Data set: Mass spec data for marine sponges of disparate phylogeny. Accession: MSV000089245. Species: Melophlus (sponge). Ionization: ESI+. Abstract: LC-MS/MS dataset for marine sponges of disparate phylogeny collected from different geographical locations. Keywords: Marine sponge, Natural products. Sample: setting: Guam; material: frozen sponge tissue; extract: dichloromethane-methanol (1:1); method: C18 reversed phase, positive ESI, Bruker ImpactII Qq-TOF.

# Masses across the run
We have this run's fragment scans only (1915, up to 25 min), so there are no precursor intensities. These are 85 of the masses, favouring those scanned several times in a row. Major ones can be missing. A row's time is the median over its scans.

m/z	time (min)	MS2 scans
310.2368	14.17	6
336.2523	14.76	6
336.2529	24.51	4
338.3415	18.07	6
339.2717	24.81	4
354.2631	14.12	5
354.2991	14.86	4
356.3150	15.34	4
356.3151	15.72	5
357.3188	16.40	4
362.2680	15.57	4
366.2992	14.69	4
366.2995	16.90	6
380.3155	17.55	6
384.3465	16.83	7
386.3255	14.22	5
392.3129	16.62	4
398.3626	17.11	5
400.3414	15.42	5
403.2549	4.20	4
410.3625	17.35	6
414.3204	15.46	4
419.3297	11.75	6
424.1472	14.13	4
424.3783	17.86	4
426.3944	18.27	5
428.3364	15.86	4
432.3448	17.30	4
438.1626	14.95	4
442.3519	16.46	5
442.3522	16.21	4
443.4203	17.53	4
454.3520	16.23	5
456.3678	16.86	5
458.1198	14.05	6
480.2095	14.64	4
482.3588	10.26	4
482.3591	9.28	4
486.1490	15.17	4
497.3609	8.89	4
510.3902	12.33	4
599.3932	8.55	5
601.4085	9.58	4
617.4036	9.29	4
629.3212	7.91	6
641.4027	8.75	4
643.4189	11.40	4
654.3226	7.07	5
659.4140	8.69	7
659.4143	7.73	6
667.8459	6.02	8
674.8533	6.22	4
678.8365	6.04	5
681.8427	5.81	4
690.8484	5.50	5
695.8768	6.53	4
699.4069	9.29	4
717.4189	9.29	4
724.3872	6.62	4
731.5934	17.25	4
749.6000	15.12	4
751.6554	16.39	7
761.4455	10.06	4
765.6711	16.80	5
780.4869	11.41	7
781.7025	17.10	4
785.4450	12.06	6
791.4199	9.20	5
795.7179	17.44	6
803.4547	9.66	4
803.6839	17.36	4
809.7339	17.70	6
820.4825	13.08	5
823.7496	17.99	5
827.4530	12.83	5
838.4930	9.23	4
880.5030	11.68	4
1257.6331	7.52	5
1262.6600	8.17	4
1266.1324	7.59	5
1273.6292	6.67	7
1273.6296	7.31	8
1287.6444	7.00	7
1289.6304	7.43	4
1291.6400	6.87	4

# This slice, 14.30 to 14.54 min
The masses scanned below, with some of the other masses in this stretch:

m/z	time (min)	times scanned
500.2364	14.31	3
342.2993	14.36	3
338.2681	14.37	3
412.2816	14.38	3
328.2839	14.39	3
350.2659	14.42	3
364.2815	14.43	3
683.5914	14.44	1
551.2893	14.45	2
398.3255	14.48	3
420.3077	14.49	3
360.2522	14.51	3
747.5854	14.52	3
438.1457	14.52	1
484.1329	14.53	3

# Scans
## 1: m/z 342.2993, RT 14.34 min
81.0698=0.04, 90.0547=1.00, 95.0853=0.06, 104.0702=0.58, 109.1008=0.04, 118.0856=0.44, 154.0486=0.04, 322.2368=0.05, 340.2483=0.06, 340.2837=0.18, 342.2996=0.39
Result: Likely formula C20H39NO3 ([M+H]+, ion C20H40NO3+). Confidence 0.99. Likely class: Carboxylic acids and derivatives.
Annotated peaks:
81.0698 = C6H9+
90.0547 = C3H8NO2+
95.0853 = C7H11+
104.0702 = C4H10NO2+
109.1008 = C8H13+
118.0856 = C5H12NO2+
342.2996 = C20H40NO3+ (precursor)

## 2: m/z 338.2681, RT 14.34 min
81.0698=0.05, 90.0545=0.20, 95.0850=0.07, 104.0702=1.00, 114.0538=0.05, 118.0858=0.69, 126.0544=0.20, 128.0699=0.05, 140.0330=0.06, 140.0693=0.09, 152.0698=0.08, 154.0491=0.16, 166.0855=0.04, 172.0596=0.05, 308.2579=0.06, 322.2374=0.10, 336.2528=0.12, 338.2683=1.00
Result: Tentatively CCCCCCCCCCCCCC(=O)c1c(O)c(C)n(C)c1O or a related isomer (C20H35NO3, [M+H]+). Confidence 0.61.
Annotated peaks:
81.0698 = C6H9+
90.0545 = C3H8NO2+
95.0850 = C7H11+
104.0702 = C4H10NO2+
114.0538 = C5H8NO2+
118.0858 = C5H12NO2+
126.0544 = C6H8NO2+
128.0699 = C6H10NO2+
140.0330 = C6H6NO3+
140.0693 = C7H10NO2+
152.0698 = C8H10NO2+
154.0491 = C7H8NO3+
166.0855 = C9H12NO2+
308.2579 = C19H34NO2+ loss of CH2O
322.2374 = C19H32NO3+ loss of CH4
338.2683 = C20H36NO3+ (precursor)
Possible structures for C20H35NO3 [M+H]+ (probability):
CCCCCCCCCCCCCC(=O)c1c(O)c(C)n(C)c1O 17%
something else 83%

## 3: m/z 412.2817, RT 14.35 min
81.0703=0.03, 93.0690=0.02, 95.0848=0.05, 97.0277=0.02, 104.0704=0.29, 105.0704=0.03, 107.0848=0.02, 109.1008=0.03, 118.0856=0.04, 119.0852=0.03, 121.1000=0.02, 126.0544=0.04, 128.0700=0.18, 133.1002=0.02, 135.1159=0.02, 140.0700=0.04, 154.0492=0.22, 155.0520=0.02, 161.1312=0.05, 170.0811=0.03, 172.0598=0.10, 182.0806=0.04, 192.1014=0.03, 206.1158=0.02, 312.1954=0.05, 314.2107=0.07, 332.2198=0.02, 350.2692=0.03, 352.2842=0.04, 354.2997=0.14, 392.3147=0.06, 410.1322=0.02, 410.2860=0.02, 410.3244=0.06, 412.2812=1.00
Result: Candidate ion formulas, none certain: C26H38NO3+, score 0.12. Fragments with one fitting formula: 170.0811 C8H12NO3+, 161.1312 C12H17+, 135.1159 C10H15+, 133.1002 C10H13+, 121.1000 C9H13+, 119.0852 C9H11+, 118.0856 C5H12NO2+, 109.1008 C8H13+, 107.0848 C8H11+, 105.0704 C8H9+, 104.0704 C4H10NO2+, 95.0848 C7H11+, 93.0690 C7H9+, 81.0703 C6H9+.

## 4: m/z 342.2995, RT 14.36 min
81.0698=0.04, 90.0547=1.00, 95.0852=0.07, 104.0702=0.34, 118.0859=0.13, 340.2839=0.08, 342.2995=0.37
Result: Likely formula C20H39NO3 ([M+H]+, ion C20H40NO3+). Confidence 0.99. Likely class: Carboxylic acids and derivatives.
Annotated peaks:
81.0698 = C6H9+
90.0547 = C3H8NO2+
95.0852 = C7H11+
104.0702 = C4H10NO2+
118.0859 = C5H12NO2+
342.2995 = C20H40NO3+ (precursor)

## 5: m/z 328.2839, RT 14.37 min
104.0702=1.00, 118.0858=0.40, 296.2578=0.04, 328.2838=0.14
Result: Likely formula C19H37NO3 ([M+H]+, ion C19H38NO3+). Confidence 0.76.
Annotated peaks:
104.0702 = C4H10NO2+
118.0858 = C5H12NO2+
296.2578 = C18H34NO2+ loss of CH4O
328.2838 = C19H38NO3+ (precursor)

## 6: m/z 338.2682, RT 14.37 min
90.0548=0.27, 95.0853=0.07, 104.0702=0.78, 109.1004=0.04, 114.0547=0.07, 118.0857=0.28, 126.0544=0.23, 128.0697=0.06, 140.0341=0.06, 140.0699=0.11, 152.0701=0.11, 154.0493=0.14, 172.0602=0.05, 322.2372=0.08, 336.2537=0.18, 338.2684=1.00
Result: Tentatively CCCCCCCCCCCCCC(=O)c1c(O)c(C)n(C)c1O or a related isomer (C20H35NO3, [M+H]+). Confidence 0.61.
Annotated peaks:
90.0548 = C3H8NO2+
95.0853 = C7H11+
104.0702 = C4H10NO2+
109.1004 = C8H13+
114.0547 = C5H8NO2+
118.0857 = C5H12NO2+
126.0544 = C6H8NO2+
128.0697 = C6H10NO2+
140.0341 = C6H6NO3+
140.0699 = C7H10NO2+
152.0701 = C8H10NO2+
154.0493 = C7H8NO3+
322.2372 = C19H32NO3+ loss of CH4
338.2684 = C20H36NO3+ (precursor)
Possible structures for C20H35NO3 [M+H]+ (probability):
CCCCCCCCCCCCCC(=O)c1c(O)c(C)n(C)c1O 17%
something else 83%

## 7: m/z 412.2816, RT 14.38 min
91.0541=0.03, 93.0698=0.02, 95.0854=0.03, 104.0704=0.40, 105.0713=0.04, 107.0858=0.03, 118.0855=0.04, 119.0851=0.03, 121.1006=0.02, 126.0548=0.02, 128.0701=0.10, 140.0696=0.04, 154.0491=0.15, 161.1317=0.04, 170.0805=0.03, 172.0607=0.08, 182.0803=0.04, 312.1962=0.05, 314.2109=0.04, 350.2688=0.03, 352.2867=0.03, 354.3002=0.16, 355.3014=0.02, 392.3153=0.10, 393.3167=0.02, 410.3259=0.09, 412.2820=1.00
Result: Fragments with one fitting formula: 161.1317 C12H17+, 126.0548 C6H8NO2+, 121.1006 C9H13+, 119.0851 C9H11+, 118.0855 C5H12NO2+, 107.0858 C8H11+, 104.0704 C4H10NO2+, 95.0854 C7H11+, 93.0698 C7H9+, 91.0541 C7H7+.

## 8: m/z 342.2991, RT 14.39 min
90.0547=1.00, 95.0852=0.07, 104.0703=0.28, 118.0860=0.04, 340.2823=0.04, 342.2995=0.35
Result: The ion is C20H40NO3+. Confidence 1.00. Likely class: Carboxylic acids and derivatives.
Annotated peaks:
90.0547 = C3H8NO2+
95.0852 = C7H11+
104.0703 = C4H10NO2+
118.0860 = C5H12NO2+
342.2995 = C20H40NO3+ (precursor)

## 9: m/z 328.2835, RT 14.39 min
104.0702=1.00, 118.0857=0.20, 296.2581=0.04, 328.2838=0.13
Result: Likely formula C19H37NO3 ([M+H]+, ion C19H38NO3+). Confidence 0.76.
Annotated peaks:
104.0702 = C4H10NO2+
118.0857 = C5H12NO2+
296.2581 = C18H34NO2+ loss of CH4O
328.2838 = C19H38NO3+ (precursor)

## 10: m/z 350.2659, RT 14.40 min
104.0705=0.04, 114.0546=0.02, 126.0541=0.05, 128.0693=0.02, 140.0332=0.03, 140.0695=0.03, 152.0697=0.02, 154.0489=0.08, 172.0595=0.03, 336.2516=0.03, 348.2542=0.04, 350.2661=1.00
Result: Comes out with scan 5, and the two masses fit one molecule, C19H37NO3, as [M+H]+ there and [M+Na]+ here. That would make the ion C19H37NNaO3+.

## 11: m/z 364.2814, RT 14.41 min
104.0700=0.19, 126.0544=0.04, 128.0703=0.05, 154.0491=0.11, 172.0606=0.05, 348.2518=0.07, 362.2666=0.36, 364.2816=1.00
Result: The ion is C20H39NNaO3+. This ion alone may not settle the call.

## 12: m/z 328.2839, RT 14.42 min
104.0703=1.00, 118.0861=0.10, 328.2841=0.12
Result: Likely formula C19H37NO3 ([M+H]+, ion C19H38NO3+). Confidence 0.76.
Annotated peaks:
104.0703 = C4H10NO2+
118.0861 = C5H12NO2+
328.2841 = C19H38NO3+ (precursor)

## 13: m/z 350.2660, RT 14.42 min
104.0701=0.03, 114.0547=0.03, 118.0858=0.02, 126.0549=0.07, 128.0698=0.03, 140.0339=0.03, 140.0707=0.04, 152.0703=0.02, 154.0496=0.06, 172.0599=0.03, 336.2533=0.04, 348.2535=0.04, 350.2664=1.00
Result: Appears at about the same time as scan 5, and together they fit one molecule, C19H37NO3, as [M+H]+ there and [M+Na]+ here. That would make the ion C19H37NNaO3+.

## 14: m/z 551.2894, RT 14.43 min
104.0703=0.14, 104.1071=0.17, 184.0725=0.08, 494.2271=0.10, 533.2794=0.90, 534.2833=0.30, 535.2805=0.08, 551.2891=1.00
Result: Candidate ion formulas, none certain: C35H39N2O4+, score 0.86. Top candidate: [M+H]+ of C35H38N2O4. Assuming C35H39N2O4+: fragments: 533.2794 C35H37N2O3+, 104.1071 C5H14NO+, 104.0703 C4H10NO2+. Mass differences fit H2O to 533.2794.

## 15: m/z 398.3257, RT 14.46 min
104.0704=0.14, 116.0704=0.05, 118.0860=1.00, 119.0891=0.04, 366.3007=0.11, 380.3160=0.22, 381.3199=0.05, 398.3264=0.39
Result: The ion is C23H44NO4+. Confidence 1.00. Likely class: Carboxylic acids and derivatives.
Annotated peaks:
104.0704 = C4H10NO2+
116.0704 = C5H10NO2+
118.0860 = C5H12NO2+
366.3007 = C22H40NO3+ loss of CH4O
380.3160 = C23H42NO3+ loss of H2O
398.3264 = C23H44NO4+ (precursor)

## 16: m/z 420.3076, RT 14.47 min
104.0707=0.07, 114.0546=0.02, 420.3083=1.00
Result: Likely formula C23H43NO4 ([M+Na]+, ion C23H43NNaO4+). This ion alone may not settle the call. Confidence 0.83.
Annotated peaks:
104.0707 = C4H10NO2+
114.0546 = C5H8NO2+
420.3083 = C23H43NNaO4+ (precursor)

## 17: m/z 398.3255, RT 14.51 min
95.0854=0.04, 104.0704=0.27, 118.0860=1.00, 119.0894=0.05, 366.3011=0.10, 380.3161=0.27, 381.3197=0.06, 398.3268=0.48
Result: Elutes with scan 16, and together they fit one molecule, C23H43NO4, as [M+Na]+ there and [M+H]+ here. So this ion is probably C23H44NO4+.
Annotated peaks:
95.0854 = C7H11+
104.0704 = C4H10NO2+
118.0860 = C5H12NO2+
366.3011 = C22H40NO3+ loss of CH4O
380.3161 = C23H42NO3+ loss of H2O
398.3268 = C23H44NO4+ (precursor)

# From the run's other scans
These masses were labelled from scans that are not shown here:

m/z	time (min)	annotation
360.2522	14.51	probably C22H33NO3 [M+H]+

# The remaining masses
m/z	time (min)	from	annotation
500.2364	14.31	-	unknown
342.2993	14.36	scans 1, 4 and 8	probably C20H39NO3 [M+H]+
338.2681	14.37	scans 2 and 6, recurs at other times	tentatively CCCCCCCCCCCCCC(=O)c1c(O)c(C)n(C)c1O or an isomer, C20H35NO3 [M+H]+ (perhaps background, or a peak's tail)
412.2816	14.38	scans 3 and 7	unknown
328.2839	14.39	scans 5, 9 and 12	probably C19H37NO3 [M+H]+
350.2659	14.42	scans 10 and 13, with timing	probably [M+Na]+ of the molecule that gives 328.2839 (C19H37NO3)
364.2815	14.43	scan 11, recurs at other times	probably C20H39NNaO3+ (perhaps background, or a peak's tail)
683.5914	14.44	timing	probably [2M+H]+ of the molecule that gives 342.2993 (C20H39NO3)
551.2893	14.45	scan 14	unknown
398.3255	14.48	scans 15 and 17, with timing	probably [M+H]+ of the molecule that gives 420.3077 (C23H43NO4)
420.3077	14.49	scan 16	probably C23H43NO4 [M+Na]+
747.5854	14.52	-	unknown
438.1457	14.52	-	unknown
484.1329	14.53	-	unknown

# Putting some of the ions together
- At 14.36 min, 2 masses probably come from one molecule, C20H39NO3: 342.2993 [M+H]+ and 683.5914 [2M+H]+.
- At 14.39 min, 2 masses probably come from one molecule, C19H37NO3: 328.2839 [M+H]+ and 350.2659 [M+Na]+.
- At 14.49 min, 2 masses probably come from one molecule, C23H43NO4: 420.3077 [M+Na]+ and 398.3255 [M+H]+.